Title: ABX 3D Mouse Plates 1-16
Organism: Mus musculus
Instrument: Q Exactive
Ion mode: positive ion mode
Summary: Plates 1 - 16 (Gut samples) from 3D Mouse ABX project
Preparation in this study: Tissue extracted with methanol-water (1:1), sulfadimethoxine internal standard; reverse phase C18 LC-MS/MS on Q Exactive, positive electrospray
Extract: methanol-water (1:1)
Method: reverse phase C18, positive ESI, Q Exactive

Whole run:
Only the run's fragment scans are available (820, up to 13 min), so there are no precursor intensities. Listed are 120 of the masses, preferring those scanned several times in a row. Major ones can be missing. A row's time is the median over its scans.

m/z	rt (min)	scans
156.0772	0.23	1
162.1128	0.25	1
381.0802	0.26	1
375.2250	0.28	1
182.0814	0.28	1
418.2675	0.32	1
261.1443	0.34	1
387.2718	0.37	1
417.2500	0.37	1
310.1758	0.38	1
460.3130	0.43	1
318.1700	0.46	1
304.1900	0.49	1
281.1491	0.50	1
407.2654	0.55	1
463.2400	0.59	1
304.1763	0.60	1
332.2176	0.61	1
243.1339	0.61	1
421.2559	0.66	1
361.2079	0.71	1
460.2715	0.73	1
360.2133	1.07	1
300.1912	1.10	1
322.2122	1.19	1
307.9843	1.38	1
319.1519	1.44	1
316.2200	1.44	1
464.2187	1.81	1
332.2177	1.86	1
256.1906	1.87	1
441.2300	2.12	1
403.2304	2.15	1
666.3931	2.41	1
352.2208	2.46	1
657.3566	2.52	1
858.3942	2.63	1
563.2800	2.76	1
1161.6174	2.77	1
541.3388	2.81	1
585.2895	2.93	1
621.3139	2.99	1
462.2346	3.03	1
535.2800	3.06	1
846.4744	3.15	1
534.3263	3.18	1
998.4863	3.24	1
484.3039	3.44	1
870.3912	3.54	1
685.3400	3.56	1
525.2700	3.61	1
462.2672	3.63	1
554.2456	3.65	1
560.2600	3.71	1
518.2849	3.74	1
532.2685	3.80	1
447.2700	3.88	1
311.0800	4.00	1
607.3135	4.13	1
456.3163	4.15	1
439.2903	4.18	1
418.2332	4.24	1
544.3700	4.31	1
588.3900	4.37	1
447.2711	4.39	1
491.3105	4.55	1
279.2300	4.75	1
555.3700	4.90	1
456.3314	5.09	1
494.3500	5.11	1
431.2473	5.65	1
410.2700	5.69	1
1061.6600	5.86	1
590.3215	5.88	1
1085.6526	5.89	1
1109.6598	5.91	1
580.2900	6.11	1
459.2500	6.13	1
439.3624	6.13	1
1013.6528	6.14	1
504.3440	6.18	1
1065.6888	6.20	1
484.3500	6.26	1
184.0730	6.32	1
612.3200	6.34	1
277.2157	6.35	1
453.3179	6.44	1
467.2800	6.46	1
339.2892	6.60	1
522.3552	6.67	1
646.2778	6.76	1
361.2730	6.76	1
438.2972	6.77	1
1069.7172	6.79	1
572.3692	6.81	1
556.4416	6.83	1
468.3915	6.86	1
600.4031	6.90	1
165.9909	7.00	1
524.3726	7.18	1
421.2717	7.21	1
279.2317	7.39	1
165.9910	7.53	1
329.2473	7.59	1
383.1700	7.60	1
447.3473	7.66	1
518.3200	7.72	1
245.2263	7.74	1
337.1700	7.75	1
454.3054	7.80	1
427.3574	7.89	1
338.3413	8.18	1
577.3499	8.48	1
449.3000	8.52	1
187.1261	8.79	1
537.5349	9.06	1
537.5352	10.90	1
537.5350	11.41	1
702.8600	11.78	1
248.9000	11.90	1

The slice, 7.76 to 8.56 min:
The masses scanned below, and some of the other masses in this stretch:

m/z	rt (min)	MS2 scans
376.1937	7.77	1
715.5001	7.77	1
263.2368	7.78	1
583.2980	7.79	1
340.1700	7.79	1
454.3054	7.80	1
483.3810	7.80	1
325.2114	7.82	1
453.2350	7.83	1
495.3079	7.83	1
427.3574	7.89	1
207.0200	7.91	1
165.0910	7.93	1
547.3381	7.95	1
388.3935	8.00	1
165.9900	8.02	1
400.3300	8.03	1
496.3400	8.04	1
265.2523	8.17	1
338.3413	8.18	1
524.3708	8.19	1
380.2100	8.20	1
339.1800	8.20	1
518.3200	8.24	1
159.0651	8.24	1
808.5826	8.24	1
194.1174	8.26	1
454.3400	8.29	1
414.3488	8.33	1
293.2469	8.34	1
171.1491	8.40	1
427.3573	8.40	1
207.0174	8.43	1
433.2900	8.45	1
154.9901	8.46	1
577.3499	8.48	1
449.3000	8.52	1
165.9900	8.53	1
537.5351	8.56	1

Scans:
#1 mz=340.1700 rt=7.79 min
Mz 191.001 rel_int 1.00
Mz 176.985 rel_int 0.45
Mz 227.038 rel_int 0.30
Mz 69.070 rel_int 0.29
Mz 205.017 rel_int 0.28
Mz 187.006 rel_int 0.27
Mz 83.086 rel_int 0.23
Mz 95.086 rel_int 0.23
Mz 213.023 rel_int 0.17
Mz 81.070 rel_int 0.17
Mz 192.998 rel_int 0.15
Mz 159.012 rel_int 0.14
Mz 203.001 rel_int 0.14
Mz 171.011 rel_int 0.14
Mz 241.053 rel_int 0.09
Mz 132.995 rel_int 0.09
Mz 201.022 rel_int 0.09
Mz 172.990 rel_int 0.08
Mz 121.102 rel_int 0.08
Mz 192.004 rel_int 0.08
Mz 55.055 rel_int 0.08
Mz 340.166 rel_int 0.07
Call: Low-mass fragments fit 121.102 C9H13+, 95.086 C7H11+, 83.086 C6H11+, 81.070 C6H9+, 69.070 C5H9+, 55.055 C4H7+.

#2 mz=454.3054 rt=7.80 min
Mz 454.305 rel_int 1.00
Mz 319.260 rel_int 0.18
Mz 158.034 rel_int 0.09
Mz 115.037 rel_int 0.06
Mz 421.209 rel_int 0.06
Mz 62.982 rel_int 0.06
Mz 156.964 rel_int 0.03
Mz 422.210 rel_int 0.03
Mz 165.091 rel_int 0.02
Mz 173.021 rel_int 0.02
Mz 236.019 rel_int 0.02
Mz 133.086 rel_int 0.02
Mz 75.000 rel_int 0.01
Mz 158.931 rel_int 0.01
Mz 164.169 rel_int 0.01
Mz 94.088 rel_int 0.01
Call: Ranked ion formulas (unconfirmed): C23H46NNaO4P+ 0.11.

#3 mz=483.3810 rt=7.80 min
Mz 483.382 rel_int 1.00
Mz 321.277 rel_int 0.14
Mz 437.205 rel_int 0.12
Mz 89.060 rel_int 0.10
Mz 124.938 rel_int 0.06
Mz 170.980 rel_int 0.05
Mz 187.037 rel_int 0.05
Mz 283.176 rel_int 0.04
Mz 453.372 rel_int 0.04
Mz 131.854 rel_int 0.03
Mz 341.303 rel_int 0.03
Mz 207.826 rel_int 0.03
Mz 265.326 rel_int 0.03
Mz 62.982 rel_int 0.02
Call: Tentative composition C30H52NaO3+. This scan alone may not settle the call.

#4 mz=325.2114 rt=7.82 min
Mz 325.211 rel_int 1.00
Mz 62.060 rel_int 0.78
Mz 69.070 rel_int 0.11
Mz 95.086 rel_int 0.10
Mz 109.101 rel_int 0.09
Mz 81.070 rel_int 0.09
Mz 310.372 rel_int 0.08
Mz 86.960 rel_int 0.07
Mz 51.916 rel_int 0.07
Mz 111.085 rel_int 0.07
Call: Low-mass fragments fit 109.101 C8H13+, 95.086 C7H11+, 81.070 C6H9+, 69.070 C5H9+, 62.060 C2H8NO+. Ranked ion formulas (unconfirmed): C17H29N2O4+ 0.48.

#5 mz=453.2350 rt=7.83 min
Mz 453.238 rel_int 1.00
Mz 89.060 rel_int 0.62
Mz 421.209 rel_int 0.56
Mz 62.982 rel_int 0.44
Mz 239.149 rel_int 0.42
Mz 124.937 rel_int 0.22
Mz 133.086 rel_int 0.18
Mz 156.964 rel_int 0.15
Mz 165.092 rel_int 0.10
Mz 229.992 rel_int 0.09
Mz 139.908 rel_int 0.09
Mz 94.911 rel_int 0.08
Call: Mass differences fit CH4O to 421.209. Low-mass fragments fit 89.060 C4H9O2+.

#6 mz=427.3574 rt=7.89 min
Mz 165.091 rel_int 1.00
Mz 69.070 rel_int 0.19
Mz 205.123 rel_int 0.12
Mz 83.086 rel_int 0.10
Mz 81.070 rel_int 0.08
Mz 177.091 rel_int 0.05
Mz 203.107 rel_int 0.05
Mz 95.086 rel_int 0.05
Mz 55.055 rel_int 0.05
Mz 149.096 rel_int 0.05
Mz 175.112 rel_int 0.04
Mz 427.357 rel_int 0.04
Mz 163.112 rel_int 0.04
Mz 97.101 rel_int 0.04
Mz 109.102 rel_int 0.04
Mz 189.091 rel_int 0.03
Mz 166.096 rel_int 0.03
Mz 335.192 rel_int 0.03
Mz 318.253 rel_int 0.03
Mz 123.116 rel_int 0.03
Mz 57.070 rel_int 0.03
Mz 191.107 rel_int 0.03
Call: Ion C29H47O2+, likely [M+H]+ of C29H46O2; structure open. Likely class: Prenol lipids.
Peak formulas, by exact mass:
427.357: C29H47O2+ (precursor)
205.123: C13H17O2+
203.107: C13H15O2+
177.091: C11H13O2+
175.112: C12H15O+
165.091: C10H13O2+
149.096: C10H13O+
95.086: C7H11+
83.086: C6H11+
81.070: C6H9+
69.070: C5H9+
55.055: C4H7+
Ranked candidates for C29H46O2 [M+H]+:
CC(C)=CCCC(C)=CCCC(C)CCCC1(C)CCc2c(C)c(O)c(C)c(C)c2O1 0.49
other 0.51

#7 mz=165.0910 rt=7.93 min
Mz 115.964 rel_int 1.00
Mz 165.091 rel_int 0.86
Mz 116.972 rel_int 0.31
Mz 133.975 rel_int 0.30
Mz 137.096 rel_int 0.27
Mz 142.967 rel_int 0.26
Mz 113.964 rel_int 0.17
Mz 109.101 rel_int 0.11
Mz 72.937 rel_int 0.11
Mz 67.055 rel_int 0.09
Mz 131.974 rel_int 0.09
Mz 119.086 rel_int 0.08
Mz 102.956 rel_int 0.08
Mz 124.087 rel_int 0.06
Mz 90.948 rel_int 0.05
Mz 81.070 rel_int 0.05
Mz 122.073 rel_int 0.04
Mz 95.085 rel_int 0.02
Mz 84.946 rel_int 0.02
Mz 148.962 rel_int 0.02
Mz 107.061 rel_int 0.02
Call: Tentative composition C10H13O2+. Much of the strong signal is not assigned to this ion.

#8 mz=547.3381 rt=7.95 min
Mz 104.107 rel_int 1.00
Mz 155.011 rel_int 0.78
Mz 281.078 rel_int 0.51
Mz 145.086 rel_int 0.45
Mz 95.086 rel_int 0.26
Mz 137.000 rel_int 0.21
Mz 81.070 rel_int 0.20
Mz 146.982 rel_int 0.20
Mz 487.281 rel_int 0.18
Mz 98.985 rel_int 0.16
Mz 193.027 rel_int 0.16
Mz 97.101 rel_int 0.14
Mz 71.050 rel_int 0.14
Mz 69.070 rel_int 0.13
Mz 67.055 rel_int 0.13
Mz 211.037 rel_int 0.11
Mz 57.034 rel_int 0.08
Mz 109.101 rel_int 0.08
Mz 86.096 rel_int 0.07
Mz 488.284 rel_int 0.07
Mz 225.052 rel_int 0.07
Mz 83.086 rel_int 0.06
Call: Ion C28H52O8P+, likely [M+H]+ of C28H51O8P; structure open. Likely class: Glycerophospholipids.
Peak formulas, by exact mass:
487.281: C25H44O7P+ (C3H8O lost)
281.078: C10H18O7P+
225.052: C7H14O6P+
211.037: C6H12O6P+
193.027: C6H10O5P+
155.011: C3H8O5P+
145.086: C7H13O3+
137.000: C3H6O4P+
109.101: C8H13+
98.985: H4O4P+
97.101: C7H13+
95.086: C7H11+
83.086: C6H11+
81.070: C6H9+
71.050: C4H7O+
69.070: C5H9+
67.055: C5H7+
57.034: C3H5O+

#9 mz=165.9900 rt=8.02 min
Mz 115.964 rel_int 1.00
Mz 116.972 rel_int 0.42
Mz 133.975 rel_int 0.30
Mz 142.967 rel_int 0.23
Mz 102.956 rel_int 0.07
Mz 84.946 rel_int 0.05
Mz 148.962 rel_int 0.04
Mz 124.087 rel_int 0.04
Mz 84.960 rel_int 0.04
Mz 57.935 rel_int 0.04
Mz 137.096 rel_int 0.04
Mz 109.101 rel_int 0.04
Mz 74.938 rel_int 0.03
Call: Reads as inorganic or metal-containing ion.

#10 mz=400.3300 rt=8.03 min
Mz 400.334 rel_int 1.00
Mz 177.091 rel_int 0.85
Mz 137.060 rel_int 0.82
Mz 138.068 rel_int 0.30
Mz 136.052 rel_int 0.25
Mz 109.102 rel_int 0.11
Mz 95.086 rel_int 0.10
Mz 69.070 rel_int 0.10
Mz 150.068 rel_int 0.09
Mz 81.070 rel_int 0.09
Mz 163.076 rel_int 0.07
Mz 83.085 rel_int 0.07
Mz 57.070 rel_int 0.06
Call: Low-mass fragments fit 109.102 C8H13+, 95.086 C7H11+, 83.085 C6H11+, 81.070 C6H9+, 69.070 C5H9+, 57.070 C4H9+.

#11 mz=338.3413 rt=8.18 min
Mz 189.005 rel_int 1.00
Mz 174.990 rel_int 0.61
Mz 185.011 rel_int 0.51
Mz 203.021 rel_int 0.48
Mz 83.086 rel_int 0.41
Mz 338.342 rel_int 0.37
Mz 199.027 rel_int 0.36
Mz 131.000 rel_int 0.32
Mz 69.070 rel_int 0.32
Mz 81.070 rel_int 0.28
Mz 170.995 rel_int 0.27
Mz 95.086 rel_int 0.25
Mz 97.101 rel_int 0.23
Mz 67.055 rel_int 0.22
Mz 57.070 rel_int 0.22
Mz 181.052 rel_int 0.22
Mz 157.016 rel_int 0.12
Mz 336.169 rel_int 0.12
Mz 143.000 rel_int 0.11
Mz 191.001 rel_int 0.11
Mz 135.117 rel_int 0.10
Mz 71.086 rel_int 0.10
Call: Composition C22H44NO+; not identified further. Much of the strong signal is not assigned to this ion.

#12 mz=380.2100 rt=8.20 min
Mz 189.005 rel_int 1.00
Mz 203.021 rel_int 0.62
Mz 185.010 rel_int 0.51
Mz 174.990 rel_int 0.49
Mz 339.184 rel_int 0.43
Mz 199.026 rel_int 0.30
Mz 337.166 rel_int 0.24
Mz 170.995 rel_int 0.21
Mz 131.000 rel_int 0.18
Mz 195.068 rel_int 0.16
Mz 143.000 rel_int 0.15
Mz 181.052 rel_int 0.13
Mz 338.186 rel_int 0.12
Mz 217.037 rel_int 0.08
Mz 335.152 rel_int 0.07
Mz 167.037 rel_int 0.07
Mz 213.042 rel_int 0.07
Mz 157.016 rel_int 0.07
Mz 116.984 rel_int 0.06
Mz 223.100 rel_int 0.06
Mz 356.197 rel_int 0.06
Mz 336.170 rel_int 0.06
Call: Reads as metal adduct ion.

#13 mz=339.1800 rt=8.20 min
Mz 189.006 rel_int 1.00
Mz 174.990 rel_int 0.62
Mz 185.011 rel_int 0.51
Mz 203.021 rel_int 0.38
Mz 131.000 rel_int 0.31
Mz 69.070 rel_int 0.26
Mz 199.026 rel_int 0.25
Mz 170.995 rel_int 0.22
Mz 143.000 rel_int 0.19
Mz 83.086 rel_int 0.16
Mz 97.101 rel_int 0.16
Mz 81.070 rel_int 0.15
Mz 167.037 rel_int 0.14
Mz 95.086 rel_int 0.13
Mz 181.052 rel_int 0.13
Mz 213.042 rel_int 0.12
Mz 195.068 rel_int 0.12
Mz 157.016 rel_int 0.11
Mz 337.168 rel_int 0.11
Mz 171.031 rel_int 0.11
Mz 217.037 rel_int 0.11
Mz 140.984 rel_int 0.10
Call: Tentative composition C18H27O6+. The call may need more than this one scan. Much of the strong signal is not assigned to this ion.

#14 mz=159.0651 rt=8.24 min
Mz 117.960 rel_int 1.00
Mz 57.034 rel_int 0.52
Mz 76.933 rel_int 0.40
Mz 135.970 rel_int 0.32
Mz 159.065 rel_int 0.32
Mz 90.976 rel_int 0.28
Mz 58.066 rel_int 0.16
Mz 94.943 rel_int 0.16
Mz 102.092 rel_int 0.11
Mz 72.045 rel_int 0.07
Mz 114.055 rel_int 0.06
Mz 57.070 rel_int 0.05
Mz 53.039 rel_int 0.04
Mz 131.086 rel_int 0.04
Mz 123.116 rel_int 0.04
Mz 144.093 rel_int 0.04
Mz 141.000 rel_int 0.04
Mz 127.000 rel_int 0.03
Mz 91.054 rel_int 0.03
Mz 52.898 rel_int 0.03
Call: Tentative composition C7H11O4+. This scan alone may not settle the call.

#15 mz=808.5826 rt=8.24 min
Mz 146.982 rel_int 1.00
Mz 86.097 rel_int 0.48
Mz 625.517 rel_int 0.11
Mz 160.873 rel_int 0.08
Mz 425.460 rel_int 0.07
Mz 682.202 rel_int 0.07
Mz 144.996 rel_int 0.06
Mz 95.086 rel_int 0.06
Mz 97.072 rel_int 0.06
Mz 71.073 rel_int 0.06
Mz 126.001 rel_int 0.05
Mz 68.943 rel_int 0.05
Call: Ion C44H84NNaO8P+, likely [M+Na]+ of C44H84NO8P; structure open. Likely class: Glycerophospholipids.
Peak formulas, by exact mass:
146.982: C2H5NaO4P+
95.086: C7H11+
86.097: C5H12N+

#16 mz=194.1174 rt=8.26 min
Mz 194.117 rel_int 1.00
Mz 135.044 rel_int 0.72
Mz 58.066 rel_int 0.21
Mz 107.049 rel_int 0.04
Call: [M]+ of C11H16NO2; best candidate, uncertain: (4-carboxyphenyl)methyl-trimethylazanium, C[N+](C)(C)Cc1ccc(C(=O)O)cc1.
Peak formulas, by exact mass:
194.117: C11H16NO2+ (precursor)
135.044: C8H7O2+ (C3H9N lost)
107.049: C7H7O+ (C4H9NO lost)
58.066: C3H8N+ (C8H8O2 lost)
Ranked candidates for C11H16NO2 [M]+:
(4-carboxyphenyl)methyl-trimethylazanium, C[N+](C)(C)Cc1ccc(C(=O)O)cc1 0.58
(3-carboxyphenyl)methyl-trimethylazanium, C[N+](C)(C)Cc1cccc(C(=O)O)c1 0.06
other 0.36

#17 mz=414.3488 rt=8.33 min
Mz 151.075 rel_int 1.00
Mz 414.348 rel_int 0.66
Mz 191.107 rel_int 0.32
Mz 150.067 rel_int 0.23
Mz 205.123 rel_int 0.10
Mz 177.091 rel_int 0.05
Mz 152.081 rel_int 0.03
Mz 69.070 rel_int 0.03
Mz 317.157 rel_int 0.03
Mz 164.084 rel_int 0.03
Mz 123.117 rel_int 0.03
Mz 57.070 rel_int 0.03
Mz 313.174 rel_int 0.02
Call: Ranked ion formulas (unconfirmed): C24H49NO2P+ 0.13.

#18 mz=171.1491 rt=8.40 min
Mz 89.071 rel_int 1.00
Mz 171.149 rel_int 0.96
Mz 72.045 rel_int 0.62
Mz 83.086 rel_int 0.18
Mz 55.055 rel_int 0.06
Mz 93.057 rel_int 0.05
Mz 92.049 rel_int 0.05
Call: Ion C9H19N2O+, likely [M+H]+ of C9H18N2O; structure open.
Peak formulas, by exact mass:
171.149: C9H19N2O+ (precursor)
92.049: C6H6N+
89.071: C3H9N2O+ (C6H10 lost)
83.086: C6H11+ (C3H8N2O lost)
72.045: C3H6NO+ (C6H13N lost)
55.055: C4H7+ (C5H12N2O lost)
Ranked candidates for C9H18N2O [M+H]+:
3-Cyclohexyl-1,1-dimethylurea, CN(C)C(=O)NC1CCCCC1 0.28
other 0.72

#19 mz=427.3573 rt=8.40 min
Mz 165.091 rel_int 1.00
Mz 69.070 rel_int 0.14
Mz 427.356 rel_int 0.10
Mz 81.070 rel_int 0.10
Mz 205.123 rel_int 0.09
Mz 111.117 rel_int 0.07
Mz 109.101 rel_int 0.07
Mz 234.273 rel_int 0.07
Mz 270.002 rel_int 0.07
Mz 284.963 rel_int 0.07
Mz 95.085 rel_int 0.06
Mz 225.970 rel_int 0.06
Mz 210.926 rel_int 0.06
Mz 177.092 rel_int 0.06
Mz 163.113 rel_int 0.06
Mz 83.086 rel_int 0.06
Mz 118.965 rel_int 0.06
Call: Ion C29H47O2+, likely [M+H]+ of C29H46O2; structure open. Likely class: Prenol lipids.
Peak formulas, by exact mass:
427.356: C29H47O2+ (precursor)
205.123: C13H17O2+
165.091: C10H13O2+
111.117: C8H15+
109.101: C8H13+
95.085: C7H11+
83.086: C6H11+
81.070: C6H9+
69.070: C5H9+
Ranked candidates for C29H46O2 [M+H]+:
CC(C)=CCCC(C)=CCCC(C)CCCC1(C)CCc2c(C)c(O)c(C)c(C)c2O1 0.48
other 0.52

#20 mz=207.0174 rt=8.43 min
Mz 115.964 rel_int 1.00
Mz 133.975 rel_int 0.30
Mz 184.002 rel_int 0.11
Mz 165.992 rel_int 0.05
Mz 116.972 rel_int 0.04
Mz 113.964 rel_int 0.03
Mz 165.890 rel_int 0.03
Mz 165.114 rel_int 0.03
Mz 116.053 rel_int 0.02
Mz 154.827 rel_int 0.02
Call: Reads as inorganic or metal-containing ion.

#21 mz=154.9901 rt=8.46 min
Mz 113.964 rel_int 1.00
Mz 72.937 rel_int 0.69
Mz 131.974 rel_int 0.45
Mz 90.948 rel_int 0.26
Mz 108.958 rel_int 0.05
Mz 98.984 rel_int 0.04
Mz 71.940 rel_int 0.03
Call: Reads as inorganic or metal-containing ion.

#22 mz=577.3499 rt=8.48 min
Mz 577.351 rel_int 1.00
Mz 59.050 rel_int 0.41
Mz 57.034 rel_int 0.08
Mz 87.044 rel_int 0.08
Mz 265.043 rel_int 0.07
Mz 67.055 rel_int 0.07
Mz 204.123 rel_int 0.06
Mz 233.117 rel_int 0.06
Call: Tentative composition C29H54O9P+. Another ion of the same compound would help confirm this.
Peak formulas, by exact mass:
577.351: C29H54O9P+ (precursor)
233.117: C14H17O3+
87.044: C4H7O2+
67.055: C5H7+
59.050: C3H7O+
57.034: C3H5O+

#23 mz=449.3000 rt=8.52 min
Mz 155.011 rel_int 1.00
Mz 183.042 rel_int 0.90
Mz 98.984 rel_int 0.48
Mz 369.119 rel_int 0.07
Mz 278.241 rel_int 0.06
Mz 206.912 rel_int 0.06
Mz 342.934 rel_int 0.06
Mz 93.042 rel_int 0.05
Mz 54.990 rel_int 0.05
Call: Tentative composition C23H46O6P+. This scan alone may not settle the call.
Peak formulas, by exact mass:
183.042: C5H12O5P+
155.011: C3H8O5P+
98.984: H4O4P+

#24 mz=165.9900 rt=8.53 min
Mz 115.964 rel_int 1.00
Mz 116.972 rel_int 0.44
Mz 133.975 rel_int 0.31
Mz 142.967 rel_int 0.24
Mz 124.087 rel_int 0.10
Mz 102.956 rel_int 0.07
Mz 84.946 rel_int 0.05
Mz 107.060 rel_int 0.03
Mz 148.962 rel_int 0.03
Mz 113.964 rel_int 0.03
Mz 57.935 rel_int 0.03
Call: Reads as inorganic or metal-containing ion.

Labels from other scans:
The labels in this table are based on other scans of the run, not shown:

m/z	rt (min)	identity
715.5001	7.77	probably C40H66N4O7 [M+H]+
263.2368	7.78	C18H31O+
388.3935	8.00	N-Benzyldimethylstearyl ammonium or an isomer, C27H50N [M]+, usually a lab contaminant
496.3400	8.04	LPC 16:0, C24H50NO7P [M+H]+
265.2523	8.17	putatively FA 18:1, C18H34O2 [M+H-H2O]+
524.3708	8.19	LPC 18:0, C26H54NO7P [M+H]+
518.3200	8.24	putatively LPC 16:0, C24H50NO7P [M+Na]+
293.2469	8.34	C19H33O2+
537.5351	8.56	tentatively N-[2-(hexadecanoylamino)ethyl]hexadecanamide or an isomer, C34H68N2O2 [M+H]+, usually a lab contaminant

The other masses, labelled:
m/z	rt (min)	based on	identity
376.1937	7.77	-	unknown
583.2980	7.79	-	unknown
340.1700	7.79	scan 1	unknown
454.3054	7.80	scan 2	unknown
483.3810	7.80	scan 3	tentatively C30H52NaO3+
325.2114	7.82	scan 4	unknown
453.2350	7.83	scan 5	unknown
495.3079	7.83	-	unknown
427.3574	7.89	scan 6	probably C29H46O2 [M+H]+
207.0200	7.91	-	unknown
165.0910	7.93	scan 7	tentatively C10H13O2+ (the spectrum may be mixed)
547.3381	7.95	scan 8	probably C28H51O8P [M+H]+
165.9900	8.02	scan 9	probably an inorganic or metal-containing ion
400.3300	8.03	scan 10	unknown
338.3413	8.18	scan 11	probably C22H44NO+ (the spectrum may be mixed)
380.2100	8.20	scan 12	probably a metal adduct ion
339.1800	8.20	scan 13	tentatively C18H27O6+ (the spectrum may be mixed)
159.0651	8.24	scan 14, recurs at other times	tentatively C7H11O4+ (perhaps background, or a peak's tail)
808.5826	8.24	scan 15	probably C44H84NO8P [M+Na]+
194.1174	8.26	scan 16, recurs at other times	tentatively (4-carboxyphenyl)methyl-trimethylazanium, C11H16NO2 [M]+, usually a lab contaminant (perhaps background, or a peak's tail)
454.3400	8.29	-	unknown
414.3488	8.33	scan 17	unknown
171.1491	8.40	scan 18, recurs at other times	probably C9H18N2O [M+H]+ (perhaps background, or a peak's tail)
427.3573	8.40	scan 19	probably C29H46O2 [M+H]+
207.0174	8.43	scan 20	probably an inorganic or metal-containing ion
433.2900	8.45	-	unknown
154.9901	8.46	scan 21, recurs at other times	probably an inorganic or metal-containing ion (perhaps background, or a peak's tail)
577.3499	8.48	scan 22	tentatively C29H54O9P+
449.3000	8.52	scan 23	tentatively C23H46O6P+
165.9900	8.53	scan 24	probably an inorganic or metal-containing ion